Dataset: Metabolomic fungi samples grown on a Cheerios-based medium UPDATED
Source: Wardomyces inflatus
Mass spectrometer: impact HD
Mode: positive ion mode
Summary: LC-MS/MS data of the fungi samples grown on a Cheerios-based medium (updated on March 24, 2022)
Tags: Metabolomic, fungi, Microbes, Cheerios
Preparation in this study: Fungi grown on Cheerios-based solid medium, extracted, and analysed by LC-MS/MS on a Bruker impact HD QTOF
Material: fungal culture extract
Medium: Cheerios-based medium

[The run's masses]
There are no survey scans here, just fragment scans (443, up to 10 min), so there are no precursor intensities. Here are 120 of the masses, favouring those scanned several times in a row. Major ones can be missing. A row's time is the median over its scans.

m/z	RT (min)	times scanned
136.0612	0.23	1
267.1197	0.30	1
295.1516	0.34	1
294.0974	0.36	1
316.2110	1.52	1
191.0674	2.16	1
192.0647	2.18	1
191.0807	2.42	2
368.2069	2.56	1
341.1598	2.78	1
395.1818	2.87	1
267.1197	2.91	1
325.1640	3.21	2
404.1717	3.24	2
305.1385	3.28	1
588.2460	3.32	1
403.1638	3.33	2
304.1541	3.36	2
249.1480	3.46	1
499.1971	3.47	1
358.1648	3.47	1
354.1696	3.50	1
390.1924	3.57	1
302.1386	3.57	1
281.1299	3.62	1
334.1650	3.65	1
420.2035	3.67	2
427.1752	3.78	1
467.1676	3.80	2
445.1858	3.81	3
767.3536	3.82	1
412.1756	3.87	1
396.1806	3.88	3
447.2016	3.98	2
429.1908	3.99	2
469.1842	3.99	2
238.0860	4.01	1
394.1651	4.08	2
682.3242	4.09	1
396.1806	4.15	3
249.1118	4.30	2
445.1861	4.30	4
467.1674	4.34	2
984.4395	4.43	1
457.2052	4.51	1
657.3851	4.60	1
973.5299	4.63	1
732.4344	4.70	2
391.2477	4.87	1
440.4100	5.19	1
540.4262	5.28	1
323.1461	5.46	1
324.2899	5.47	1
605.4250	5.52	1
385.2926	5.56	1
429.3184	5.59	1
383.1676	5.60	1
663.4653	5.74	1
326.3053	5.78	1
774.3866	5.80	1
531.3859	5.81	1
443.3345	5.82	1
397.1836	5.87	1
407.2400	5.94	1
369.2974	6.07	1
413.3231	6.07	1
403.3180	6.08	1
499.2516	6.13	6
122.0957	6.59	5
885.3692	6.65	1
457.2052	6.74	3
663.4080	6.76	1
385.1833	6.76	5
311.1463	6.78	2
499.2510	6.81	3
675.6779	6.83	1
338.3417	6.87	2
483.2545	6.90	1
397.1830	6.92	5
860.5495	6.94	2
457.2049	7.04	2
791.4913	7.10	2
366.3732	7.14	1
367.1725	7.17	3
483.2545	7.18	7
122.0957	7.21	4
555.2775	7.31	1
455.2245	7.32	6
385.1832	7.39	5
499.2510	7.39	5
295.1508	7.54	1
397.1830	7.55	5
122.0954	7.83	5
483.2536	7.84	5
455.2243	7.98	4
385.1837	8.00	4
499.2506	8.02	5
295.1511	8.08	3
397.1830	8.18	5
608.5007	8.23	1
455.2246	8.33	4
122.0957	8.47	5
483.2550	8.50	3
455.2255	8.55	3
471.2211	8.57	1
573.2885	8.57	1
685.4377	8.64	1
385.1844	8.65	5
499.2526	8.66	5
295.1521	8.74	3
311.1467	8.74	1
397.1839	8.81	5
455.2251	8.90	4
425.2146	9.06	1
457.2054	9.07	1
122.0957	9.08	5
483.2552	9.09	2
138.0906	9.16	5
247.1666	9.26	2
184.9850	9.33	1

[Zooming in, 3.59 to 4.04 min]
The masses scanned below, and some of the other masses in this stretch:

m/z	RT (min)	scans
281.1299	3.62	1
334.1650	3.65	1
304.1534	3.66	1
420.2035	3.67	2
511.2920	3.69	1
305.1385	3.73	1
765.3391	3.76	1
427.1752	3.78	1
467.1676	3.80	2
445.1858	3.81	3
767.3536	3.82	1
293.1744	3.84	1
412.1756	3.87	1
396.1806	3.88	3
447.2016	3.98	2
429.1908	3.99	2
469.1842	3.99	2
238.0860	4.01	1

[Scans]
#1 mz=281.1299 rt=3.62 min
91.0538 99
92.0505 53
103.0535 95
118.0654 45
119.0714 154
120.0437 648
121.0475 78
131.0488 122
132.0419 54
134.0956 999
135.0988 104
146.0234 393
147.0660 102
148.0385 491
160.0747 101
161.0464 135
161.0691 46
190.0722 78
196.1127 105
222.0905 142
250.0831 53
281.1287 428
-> Level 2: cyclopeptine | C17H16N2O2 | [M+H]+ | CN1C(=O)c2ccccc2NC(=O)C1Cc1ccccc1.
Assigned peaks: 281.1287 C17H17N2O2+ (precursor) | 222.0905 C15H12NO+ | 196.1127 C14H14N+ | 161.0464 C9H7NO2+• | 160.0747 C10H10NO+ | 148.0385 C8H6NO2+ | 134.0956 C9H12N+ | 131.0488 C9H7O+ | 120.0437 C7H6NO+ | 118.0654 C8H8N+ | 103.0535 C8H7+ | 92.0505 C6H6N+ | 91.0538 C7H7+ benzyl/tropylium

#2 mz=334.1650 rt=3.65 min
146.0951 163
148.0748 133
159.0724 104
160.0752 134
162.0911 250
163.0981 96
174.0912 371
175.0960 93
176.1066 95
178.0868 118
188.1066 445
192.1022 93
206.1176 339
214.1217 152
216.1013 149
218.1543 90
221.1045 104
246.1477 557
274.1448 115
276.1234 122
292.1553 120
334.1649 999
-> Likely formula C18H23NO5 ([M+H]+, ion C18H24NO5+). Estimated probability 0.85.
Assigned peaks: 334.1649 C18H24NO5+ (precursor) | 292.1553 C16H22NO4+ | 276.1234 C15H18NO4+ | 274.1448 C16H20NO3+ | 246.1477 C15H20NO2+ | 221.1045 C12H15NO3+• | 218.1543 C14H20NO+ | 216.1013 C13H14NO2+ | 214.1217 C14H16NO+ | 206.1176 C12H16NO2+ | 192.1022 C11H14NO2+ | 188.1066 C12H14NO+ | 178.0868 C10H12NO2+ | 176.1066 C11H14NO+ | 174.0912 C11H12NO+ | 163.0981 C10H13NO+• | 162.0911 C10H12NO+ | 160.0752 C10H10NO+ | 148.0748 C9H10NO+ | 146.0951 C10H12N+

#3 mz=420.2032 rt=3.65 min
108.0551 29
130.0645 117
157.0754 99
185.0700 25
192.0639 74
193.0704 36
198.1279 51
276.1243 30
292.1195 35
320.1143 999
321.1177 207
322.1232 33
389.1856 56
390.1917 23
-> Likely formula C23H25N5O3 ([M+H]+, ion C23H26N5O3+). Estimated probability 0.99.
Chance of each structure for C23H25N5O3 [M+H]+: roquefortine F, C=CC(C)(C)C12CC3C(O)=NC(=Cc4c[nH]cn4)C(=O)N3C1N(OC)c1ccccc12 21% | Roquefortine I, C=CC(C)(C)C12CC3(OC)C(=O)NC(=Cc4cnc[nH]4)C(=O)N3C1Nc1ccccc12 17% | other 62%
Assigned peaks: 320.1143 C17H14N5O2+ | 198.1279 C14H16N+ | 157.0754 C10H9N2+ | 130.0645 C9H8N+

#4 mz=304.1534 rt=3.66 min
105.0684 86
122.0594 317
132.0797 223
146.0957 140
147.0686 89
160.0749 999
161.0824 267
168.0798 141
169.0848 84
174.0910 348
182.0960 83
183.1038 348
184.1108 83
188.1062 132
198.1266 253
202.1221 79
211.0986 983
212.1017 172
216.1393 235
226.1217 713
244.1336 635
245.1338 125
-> Likely formula C17H21NO4 ([M+H]+, ion C17H22NO4+). Estimated probability 0.82.
Assigned peaks: 244.1336 C15H18NO2+ | 226.1217 C15H16NO+ | 216.1393 C14H18NO+ | 211.0986 C14H13NO+• | 202.1221 C13H16NO+ | 198.1266 C14H16N+ | 188.1062 C12H14NO+ | 184.1108 C13H14N+ | 183.1038 C13H13N+• | 182.0960 C13H12N+ | 174.0910 C11H12NO+ | 169.0848 C9H13O3+ | 168.0798 C12H10N+ | 161.0824 C10H11NO+• | 160.0749 C10H10NO+ | 146.0957 C10H12N+ | 132.0797 C9H10N+ | 122.0594 C7H8NO+ | 105.0684 C8H9+

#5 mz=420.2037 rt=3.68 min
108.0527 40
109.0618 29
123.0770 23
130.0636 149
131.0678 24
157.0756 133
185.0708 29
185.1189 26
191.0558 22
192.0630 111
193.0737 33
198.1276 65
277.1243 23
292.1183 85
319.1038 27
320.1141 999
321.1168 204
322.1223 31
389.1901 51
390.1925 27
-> Likely formula C23H25N5O3 ([M+H]+, ion C23H26N5O3+). Estimated probability 0.98. Likely class: Indoles and derivatives.
Chance of each structure for C23H25N5O3 [M+H]+: roquefortine F, C=CC(C)(C)C12CC3C(O)=NC(=Cc4c[nH]cn4)C(=O)N3C1N(OC)c1ccccc12 21% | Roquefortine I, C=CC(C)(C)C12CC3(OC)C(=O)NC(=Cc4cnc[nH]4)C(=O)N3C1Nc1ccccc12 17% | other 62%
Assigned peaks: 320.1141 C17H14N5O2+ | 292.1183 C16H14N5O+ | 198.1276 C14H16N+ | 192.0630 C8H8N4O2+• | 157.0756 C10H9N2+

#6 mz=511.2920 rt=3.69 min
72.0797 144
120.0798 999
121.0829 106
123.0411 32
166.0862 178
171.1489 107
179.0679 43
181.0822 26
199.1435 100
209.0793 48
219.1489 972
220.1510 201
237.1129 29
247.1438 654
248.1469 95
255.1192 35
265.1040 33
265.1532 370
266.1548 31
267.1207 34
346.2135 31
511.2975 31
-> Tentatively Bilaid A, CC(C)C(NC(=O)C(N)Cc1ccccc1)C(=O)NC(C(=O)NC(Cc1ccccc1)C(=O)O)C(C)C or a related isomer (C28H38N4O5, [M+H]+). Estimated probability 0.69.
Assigned peaks: 265.1532 C14H21N2O3+ | 247.1438 C14H19N2O2+ | 219.1489 C13H19N2O+ | 199.1435 C10H19N2O2+ | 171.1489 C9H19N2O+ | 166.0862 C9H12NO2+ | 120.0798 C8H10N+ | 72.0797 C4H10N+

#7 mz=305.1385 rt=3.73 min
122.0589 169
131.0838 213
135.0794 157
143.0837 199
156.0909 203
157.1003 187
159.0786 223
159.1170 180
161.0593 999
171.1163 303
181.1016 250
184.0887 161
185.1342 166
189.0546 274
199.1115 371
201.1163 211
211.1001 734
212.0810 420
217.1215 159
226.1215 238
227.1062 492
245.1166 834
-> Likely formula C17H20O5 ([M+H]+, ion C17H21O5+). Estimated probability 0.82.
Chance of each structure for C17H20O5 [M+H]+: CC(=O)OC1c2c(C)coc2C(=O)C23OC2CCC(C)C13C 25% | other 75%
Assigned peaks: 245.1166 C15H17O3+ | 227.1062 C15H15O2+ | 217.1215 C14H17O2+ | 199.1115 C14H15O+ | 189.0546 C11H9O3+ | 184.0887 C13H12O+• | 181.1016 C14H13+ | 171.1163 C13H15+ | 161.0593 C10H9O2+ | 159.1170 C12H15+ | 157.1003 C12H13+ | 135.0794 C9H11O+

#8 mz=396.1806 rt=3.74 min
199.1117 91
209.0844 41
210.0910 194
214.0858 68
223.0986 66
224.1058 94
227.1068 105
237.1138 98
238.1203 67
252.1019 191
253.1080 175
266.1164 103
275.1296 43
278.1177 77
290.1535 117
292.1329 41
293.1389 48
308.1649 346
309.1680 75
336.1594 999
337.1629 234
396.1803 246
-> Ion formula probably C23H26NO5+. Estimated probability 0.73.
Assigned peaks: 396.1803 C23H26NO5+ (precursor) | 336.1594 C21H22NO3+ | 308.1649 C20H22NO2+ | 293.1389 C16H21O5+ | 292.1329 C19H18NO2+ | 290.1535 C20H20NO+ | 278.1177 C18H16NO2+ | 266.1164 C17H16NO2+ | 253.1080 C13H17O5+ | 252.1019 C16H14NO2+ | 238.1203 C16H16NO+ | 227.1068 C15H15O2+ | 224.1058 C15H14NO+ | 214.0858 C13H12NO2+ | 210.0910 C14H12NO+ | 199.1117 C14H15O+

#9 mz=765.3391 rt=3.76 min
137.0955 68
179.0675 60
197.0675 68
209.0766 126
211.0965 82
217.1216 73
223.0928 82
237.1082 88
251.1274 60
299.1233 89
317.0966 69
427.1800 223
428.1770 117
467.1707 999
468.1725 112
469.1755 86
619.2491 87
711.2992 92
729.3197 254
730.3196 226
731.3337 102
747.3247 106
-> Mass differences fit H2O to 747.3247, 2 H2O to 729.3197.

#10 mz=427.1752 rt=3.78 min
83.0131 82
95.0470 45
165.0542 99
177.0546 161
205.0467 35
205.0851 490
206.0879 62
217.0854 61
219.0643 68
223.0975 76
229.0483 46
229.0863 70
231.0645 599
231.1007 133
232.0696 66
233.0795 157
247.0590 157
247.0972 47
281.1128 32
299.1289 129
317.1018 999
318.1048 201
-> Likely formula C22H28O7 ([M+Na]+, ion C22H28NaO7+). This scan alone may not settle the call. Estimated probability 0.71.
Chance of each structure for C22H28O7 [M+Na]+: Asteltoxin C, COc1cc(=O)oc(C=CC=CC=CC2OC3OC(C)C(C)(O)C3(C)C2O)c1C 32% | other 68%
Assigned peaks: 317.1018 C17H17O6+ | 299.1289 C18H19O4+ | 247.0972 C14H15O4+ | 231.1007 C14H15O3+ | 231.0645 C13H11O4+ | 229.0863 C14H13O3+ | 223.0975 C12H15O4+ | 219.0643 C12H11O4+ | 217.0854 C13H13O3+ | 205.0851 C12H13O3+ | 177.0546 C10H9O3+ | 165.0542 C9H9O3+ | 95.0470 C4H8NaO+ | 83.0131 C4H3O2+

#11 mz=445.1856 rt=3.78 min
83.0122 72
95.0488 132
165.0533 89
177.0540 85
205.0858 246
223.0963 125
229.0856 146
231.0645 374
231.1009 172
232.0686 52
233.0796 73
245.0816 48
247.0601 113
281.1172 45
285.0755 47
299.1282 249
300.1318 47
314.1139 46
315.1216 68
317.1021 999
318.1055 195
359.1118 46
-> Ion formula probably C24H29O8+. Another ion of the same compound would help confirm this. Estimated probability 0.74.
Assigned peaks: 359.1118 C19H19O7+ | 317.1021 C17H17O6+ | 315.1216 C18H19O5+ | 299.1282 C18H19O4+ | 285.0755 C16H13O5+ | 281.1172 C18H17O3+ | 247.0601 C13H11O5+ | 245.0816 C14H13O4+ | 233.0796 C13H13O4+ | 231.1009 C14H15O3+ | 231.0645 C13H11O4+ | 229.0856 C14H13O3+ | 223.0963 C12H15O4+ | 205.0858 C12H13O3+ | 177.0540 C10H9O3+ | 165.0533 C9H9O3+ | 95.0488 C6H7O+ | 83.0122 C4H3O2+

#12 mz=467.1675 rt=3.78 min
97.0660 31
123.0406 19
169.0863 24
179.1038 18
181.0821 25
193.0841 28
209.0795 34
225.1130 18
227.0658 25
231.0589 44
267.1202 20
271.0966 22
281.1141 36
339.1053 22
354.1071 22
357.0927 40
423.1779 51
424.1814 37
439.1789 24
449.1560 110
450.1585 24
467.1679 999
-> Ion formula probably C24H28NaO8+. Estimated probability 0.85.
Assigned peaks: 467.1679 C24H28NaO8+ (precursor) | 449.1560 C24H26NaO7+ | 423.1779 C23H28NaO6+ | 357.0927 C17H18NaO7+ | 281.1141 C16H18NaO3+ | 271.0966 C16H15O4+ | 227.0658 C12H12NaO3+ | 225.1130 C12H17O4+ | 179.1038 C9H16NaO2+ | 169.0863 C9H13O3+

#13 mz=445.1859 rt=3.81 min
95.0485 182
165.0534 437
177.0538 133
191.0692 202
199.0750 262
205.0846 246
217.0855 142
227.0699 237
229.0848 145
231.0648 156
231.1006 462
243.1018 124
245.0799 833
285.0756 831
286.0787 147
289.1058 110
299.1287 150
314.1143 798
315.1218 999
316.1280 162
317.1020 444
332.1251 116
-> Ion formula probably C24H29O8+. Another ion of the same compound would help confirm this. Estimated probability 0.75.
Assigned peaks: 332.1251 C18H20O6+• | 317.1020 C17H17O6+ | 315.1218 C18H19O5+ | 314.1143 C18H18O5+• | 299.1287 C18H19O4+ | 289.1058 C16H17O5+ | 285.0756 C16H13O5+ | 245.0799 C14H13O4+ | 243.1018 C15H15O3+ | 231.1006 C14H15O3+ | 231.0648 C13H11O4+ | 229.0848 C14H13O3+ | 227.0699 C14H11O3+ | 217.0855 C13H13O3+ | 205.0846 C12H13O3+ | 199.0750 C13H11O2+ | 191.0692 C11H11O3+ | 177.0538 C10H9O3+ | 165.0534 C9H9O3+ | 95.0485 C6H7O+

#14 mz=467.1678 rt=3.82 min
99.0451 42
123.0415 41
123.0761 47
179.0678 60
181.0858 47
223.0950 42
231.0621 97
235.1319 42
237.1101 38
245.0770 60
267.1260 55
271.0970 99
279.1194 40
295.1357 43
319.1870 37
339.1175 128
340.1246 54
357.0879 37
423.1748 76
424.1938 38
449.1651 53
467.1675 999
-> Ion formula probably C24H28NaO8+. Estimated probability 0.77.
Assigned peaks: 467.1675 C24H28NaO8+ (precursor) | 423.1748 C23H28NaO6+ | 339.1175 C18H20NaO5+ | 279.1194 C13H20NaO5+ | 271.0970 C16H15O4+ | 245.0770 C12H14NaO4+ | 235.1319 C14H19O3+ | 231.0621 C11H12NaO4+ | 99.0451 C5H7O2+

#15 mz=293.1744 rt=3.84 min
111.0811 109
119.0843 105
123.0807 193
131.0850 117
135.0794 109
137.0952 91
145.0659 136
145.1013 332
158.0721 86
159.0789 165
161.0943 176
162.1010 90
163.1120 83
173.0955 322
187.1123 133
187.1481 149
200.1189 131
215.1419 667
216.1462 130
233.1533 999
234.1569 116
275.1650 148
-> Likely formula C17H24O4 ([M+H]+, ion C17H25O4+). Estimated probability 0.87.
Assigned peaks: 275.1650 C17H23O3+ | 233.1533 C15H21O2+ | 215.1419 C15H19O+ | 200.1189 C14H16O+• | 187.1481 C14H19+ | 187.1123 C13H15O+ | 173.0955 C12H13O+ | 163.1120 C11H15O+ | 159.0789 C11H11O+ | 145.1013 C11H13+ | 137.0952 C9H13O+ | 135.0794 C9H11O+ | 131.0850 C10H11+ | 119.0843 C9H11+ | 111.0811 C7H11O+

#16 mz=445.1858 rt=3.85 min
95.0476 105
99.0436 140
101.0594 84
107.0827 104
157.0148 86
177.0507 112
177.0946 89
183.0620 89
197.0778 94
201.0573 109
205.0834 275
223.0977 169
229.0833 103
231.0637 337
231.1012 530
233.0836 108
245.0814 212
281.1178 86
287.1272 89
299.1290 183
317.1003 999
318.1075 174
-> Ion formula probably C24H29O8+. Another ion of the same compound would help confirm this. Estimated probability 0.75.
Assigned peaks: 318.1075 C17H18O6+• | 317.1003 C17H17O6+ | 299.1290 C18H19O4+ | 287.1272 C17H19O4+ | 281.1178 C18H17O3+ | 245.0814 C14H13O4+ | 231.1012 C14H15O3+ | 231.0637 C13H11O4+ | 223.0977 C12H15O4+ | 101.0594 C5H9O2+ | 99.0436 C5H7O2+

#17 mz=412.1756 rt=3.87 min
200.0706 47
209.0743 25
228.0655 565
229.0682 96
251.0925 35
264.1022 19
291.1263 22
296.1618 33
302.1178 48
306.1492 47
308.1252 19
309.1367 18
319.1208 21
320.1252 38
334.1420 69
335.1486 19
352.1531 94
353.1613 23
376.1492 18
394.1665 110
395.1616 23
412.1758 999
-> Likely formula C23H25NO6 ([M+H]+, ion C23H26NO6+). Estimated probability 0.76.
Assigned peaks: 412.1758 C23H26NO6+ (precursor) | 394.1665 C23H24NO5+ | 352.1531 C21H22NO4+ | 334.1420 C21H20NO3+ | 306.1492 C20H20NO2+ | 302.1178 C20H16NO2+ | 251.0925 C13H15O5+ | 228.0655 C13H10NO3+ | 200.0706 C12H10NO2+

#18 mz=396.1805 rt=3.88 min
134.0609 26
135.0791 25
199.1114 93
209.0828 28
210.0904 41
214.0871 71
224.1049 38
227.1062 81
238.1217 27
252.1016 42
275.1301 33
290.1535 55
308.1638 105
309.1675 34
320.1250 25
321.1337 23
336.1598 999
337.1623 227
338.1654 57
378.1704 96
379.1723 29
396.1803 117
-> Ion formula probably C23H26NO5+. Estimated probability 0.73.
Assigned peaks: 396.1803 C23H26NO5+ (precursor) | 378.1704 C23H24NO4+ | 336.1598 C21H22NO3+ | 308.1638 C20H22NO2+ | 290.1535 C20H20NO+ | 252.1016 C16H14NO2+ | 227.1062 C15H15O2+ | 214.0871 C13H12NO2+ | 210.0904 C14H12NO+ | 199.1114 C14H15O+

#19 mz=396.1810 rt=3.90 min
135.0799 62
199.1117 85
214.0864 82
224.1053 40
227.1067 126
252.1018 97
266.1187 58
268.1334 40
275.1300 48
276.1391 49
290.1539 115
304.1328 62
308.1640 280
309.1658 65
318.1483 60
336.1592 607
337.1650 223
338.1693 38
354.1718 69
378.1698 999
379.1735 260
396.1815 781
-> Likely formula C23H25NO5 ([M+H]+, ion C23H26NO5+). Estimated probability 0.82.
Assigned peaks: 396.1815 C23H26NO5+ (precursor) | 378.1698 C23H24NO4+ | 354.1718 C21H24NO4+ | 336.1592 C21H22NO3+ | 318.1483 C21H20NO2+ | 308.1640 C20H22NO2+ | 304.1328 C20H18NO2+ | 290.1539 C20H20NO+ | 276.1391 C19H18NO+ | 266.1187 C17H16NO2+ | 252.1018 C16H14NO2+ | 227.1067 C15H15O2+ | 224.1053 C15H14NO+ | 214.0864 C13H12NO2+ | 199.1117 C14H15O+ | 135.0799 C9H11O+

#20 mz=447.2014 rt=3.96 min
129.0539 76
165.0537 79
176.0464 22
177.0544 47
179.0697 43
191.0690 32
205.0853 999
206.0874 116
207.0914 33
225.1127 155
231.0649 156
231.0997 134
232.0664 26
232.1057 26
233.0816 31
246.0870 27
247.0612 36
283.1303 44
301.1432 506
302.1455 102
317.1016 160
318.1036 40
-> Likely formula C24H30O8 ([M+H]+, ion C24H31O8+). Estimated probability 0.83.
Assigned peaks: 317.1016 C17H17O6+ | 301.1432 C18H21O4+ | 283.1303 C18H19O3+ | 231.0997 C14H15O3+ | 231.0649 C13H11O4+ | 225.1127 C12H17O4+ | 205.0853 C12H13O3+ | 177.0544 C10H9O3+ | 165.0537 C9H9O3+ | 129.0539 C6H9O3+

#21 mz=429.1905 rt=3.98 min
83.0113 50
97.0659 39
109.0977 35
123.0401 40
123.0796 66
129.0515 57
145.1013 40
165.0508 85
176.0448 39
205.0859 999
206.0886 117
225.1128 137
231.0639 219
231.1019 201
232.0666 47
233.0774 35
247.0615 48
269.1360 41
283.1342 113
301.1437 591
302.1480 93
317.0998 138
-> Elutes with scan 20, and the two masses fit one molecule, C24H30O8, as [M+H]+ there and [M+H-H2O]+ here. That would make the ion C24H29O7+.
Assigned peaks: 317.0998 C17H17O6+ | 301.1437 C18H21O4+ | 283.1342 C18H19O3+ | 269.1360 C14H21O5+ | 231.1019 C14H15O3+ | 231.0639 C13H11O4+ | 225.1128 C12H17O4+ | 205.0859 C12H13O3+

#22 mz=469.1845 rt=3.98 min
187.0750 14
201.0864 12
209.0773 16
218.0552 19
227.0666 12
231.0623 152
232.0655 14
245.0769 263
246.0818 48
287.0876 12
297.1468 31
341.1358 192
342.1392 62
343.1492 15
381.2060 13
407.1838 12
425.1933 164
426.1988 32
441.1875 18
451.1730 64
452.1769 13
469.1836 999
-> Comes out with scan 20, and the two masses fit one molecule, C24H30O8, as [M+H]+ there and [M+Na]+ here. The ion is then C24H30NaO8+.
Chance of each structure for C24H30O8 [M+Na]+: CC=CCCC(=O)CC(C1OC(CCC)=C(C=CC(=O)O)C1=O)C1(C)OC(=O)C(C)=C1O 49% | other 51%
Assigned peaks: 469.1836 C24H30NaO8+ (precursor) | 451.1730 C24H28NaO7+ | 441.1875 C23H30NaO7+ | 425.1933 C23H30NaO6+ | 407.1838 C23H28NaO5+ | 343.1492 C18H24NaO5+ | 287.0876 C14H16NaO5+ | 245.0769 C12H14NaO4+ | 231.0623 C11H12NaO4+ | 227.0666 C12H12NaO3+ | 187.0750 C12H11O2+

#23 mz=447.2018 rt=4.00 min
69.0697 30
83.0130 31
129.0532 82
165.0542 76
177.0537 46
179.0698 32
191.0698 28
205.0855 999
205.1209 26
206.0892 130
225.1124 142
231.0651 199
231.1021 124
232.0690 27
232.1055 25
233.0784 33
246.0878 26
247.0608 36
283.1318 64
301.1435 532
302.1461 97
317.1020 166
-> Likely formula C24H30O8 ([M+H]+, ion C24H31O8+). Estimated probability 0.83.
Assigned peaks: 317.1020 C17H17O6+ | 301.1435 C18H21O4+ | 283.1318 C18H19O3+ | 231.1021 C14H15O3+ | 231.0651 C13H11O4+ | 225.1124 C12H17O4+ | 205.0855 C12H13O3+ | 177.0537 C10H9O3+ | 165.0542 C9H9O3+ | 129.0532 C6H9O3+

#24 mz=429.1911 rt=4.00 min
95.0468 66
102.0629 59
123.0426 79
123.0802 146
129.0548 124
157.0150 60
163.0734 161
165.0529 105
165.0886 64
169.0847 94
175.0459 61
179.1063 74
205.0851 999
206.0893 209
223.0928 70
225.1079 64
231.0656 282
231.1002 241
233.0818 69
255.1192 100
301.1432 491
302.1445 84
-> Comes out with scan 20, and together they fit one molecule, C24H30O8, as [M+H]+ there and [M+H-H2O]+ here. So this ion is probably C24H29O7+.
Assigned peaks: 301.1432 C18H21O4+ | 233.0818 C13H13O4+ | 231.1002 C14H15O3+ | 231.0656 C13H11O4+ | 205.0851 C12H13O3+ | 179.1063 C11H15O2+ | 169.0847 C9H13O3+ | 129.0548 C6H9O3+

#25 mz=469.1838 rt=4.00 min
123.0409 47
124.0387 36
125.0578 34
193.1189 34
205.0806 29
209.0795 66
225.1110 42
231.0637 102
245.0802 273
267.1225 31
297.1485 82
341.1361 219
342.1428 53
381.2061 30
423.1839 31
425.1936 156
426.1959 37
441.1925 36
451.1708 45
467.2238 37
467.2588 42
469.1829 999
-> Appears at about the same time as scan 20, and together they fit one molecule, C24H30O8, as [M+H]+ there and [M+Na]+ here. So this ion is probably C24H30NaO8+.
Assigned peaks: 469.1829 C24H30NaO8+ (precursor) | 451.1708 C24H28NaO7+ | 425.1936 C23H30NaO6+ | 297.1485 C19H21O3+ | 267.1225 C14H19O5+ | 245.0802 C14H13O4+ | 225.1110 C12H17O4+ | 193.1189 C10H18NaO2+ | 125.0578 C5H10NaO2+

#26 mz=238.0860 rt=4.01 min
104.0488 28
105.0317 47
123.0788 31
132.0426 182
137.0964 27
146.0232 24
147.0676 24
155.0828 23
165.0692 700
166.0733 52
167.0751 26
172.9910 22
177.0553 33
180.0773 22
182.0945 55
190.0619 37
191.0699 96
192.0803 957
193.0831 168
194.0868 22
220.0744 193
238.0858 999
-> Mass differences fit H2O to 220.0744, CH2O2 to 192.0803. Ranked ion formulas (unconfirmed): C15H12NO2+, score 0.96. If right, neutral C15H11NO2, [M+H]+. Under C15H12NO2+: peaks explained: 220.0744 C15H10NO+, 192.0803 C14H10N+, 165.0692 C13H9+. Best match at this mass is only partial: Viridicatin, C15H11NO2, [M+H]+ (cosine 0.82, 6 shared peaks).

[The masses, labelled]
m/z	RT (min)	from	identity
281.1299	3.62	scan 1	putatively cyclopeptine, C17H16N2O2 [M+H]+
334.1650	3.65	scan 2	probably C18H23NO5 [M+H]+
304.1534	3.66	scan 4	probably C17H21NO4 [M+H]+
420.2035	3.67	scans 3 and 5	probably C23H25N5O3 [M+H]+
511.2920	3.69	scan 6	tentatively Bilaid A or an isomer, C28H38N4O5 [M+H]+
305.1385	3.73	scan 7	probably C17H20O5 [M+H]+
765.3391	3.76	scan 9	unknown
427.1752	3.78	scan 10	probably C22H28O7 [M+Na]+
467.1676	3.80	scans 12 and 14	tentatively C24H28NaO8+
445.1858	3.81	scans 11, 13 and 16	tentatively C24H29O8+
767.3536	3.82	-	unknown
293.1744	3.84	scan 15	probably C17H24O4 [M+H]+
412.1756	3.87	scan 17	probably C23H25NO6 [M+H]+
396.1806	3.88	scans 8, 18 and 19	probably C23H25NO5 [M+H]+
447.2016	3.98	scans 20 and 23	probably C24H30O8 [M+H]+
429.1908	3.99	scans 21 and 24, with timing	probably [M+H-H2O]+ of the molecule that gives 447.2016 (C24H30O8)
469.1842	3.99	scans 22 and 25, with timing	probably [M+Na]+ of the molecule that gives 447.2016 (C24H30O8)
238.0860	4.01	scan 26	unknown

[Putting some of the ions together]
- At 3.98 min, 3 masses probably come from one molecule, C24H30O8: 447.2016 [M+H]+, 469.1842 [M+Na]+ and 429.1908 [M+H-H2O]+.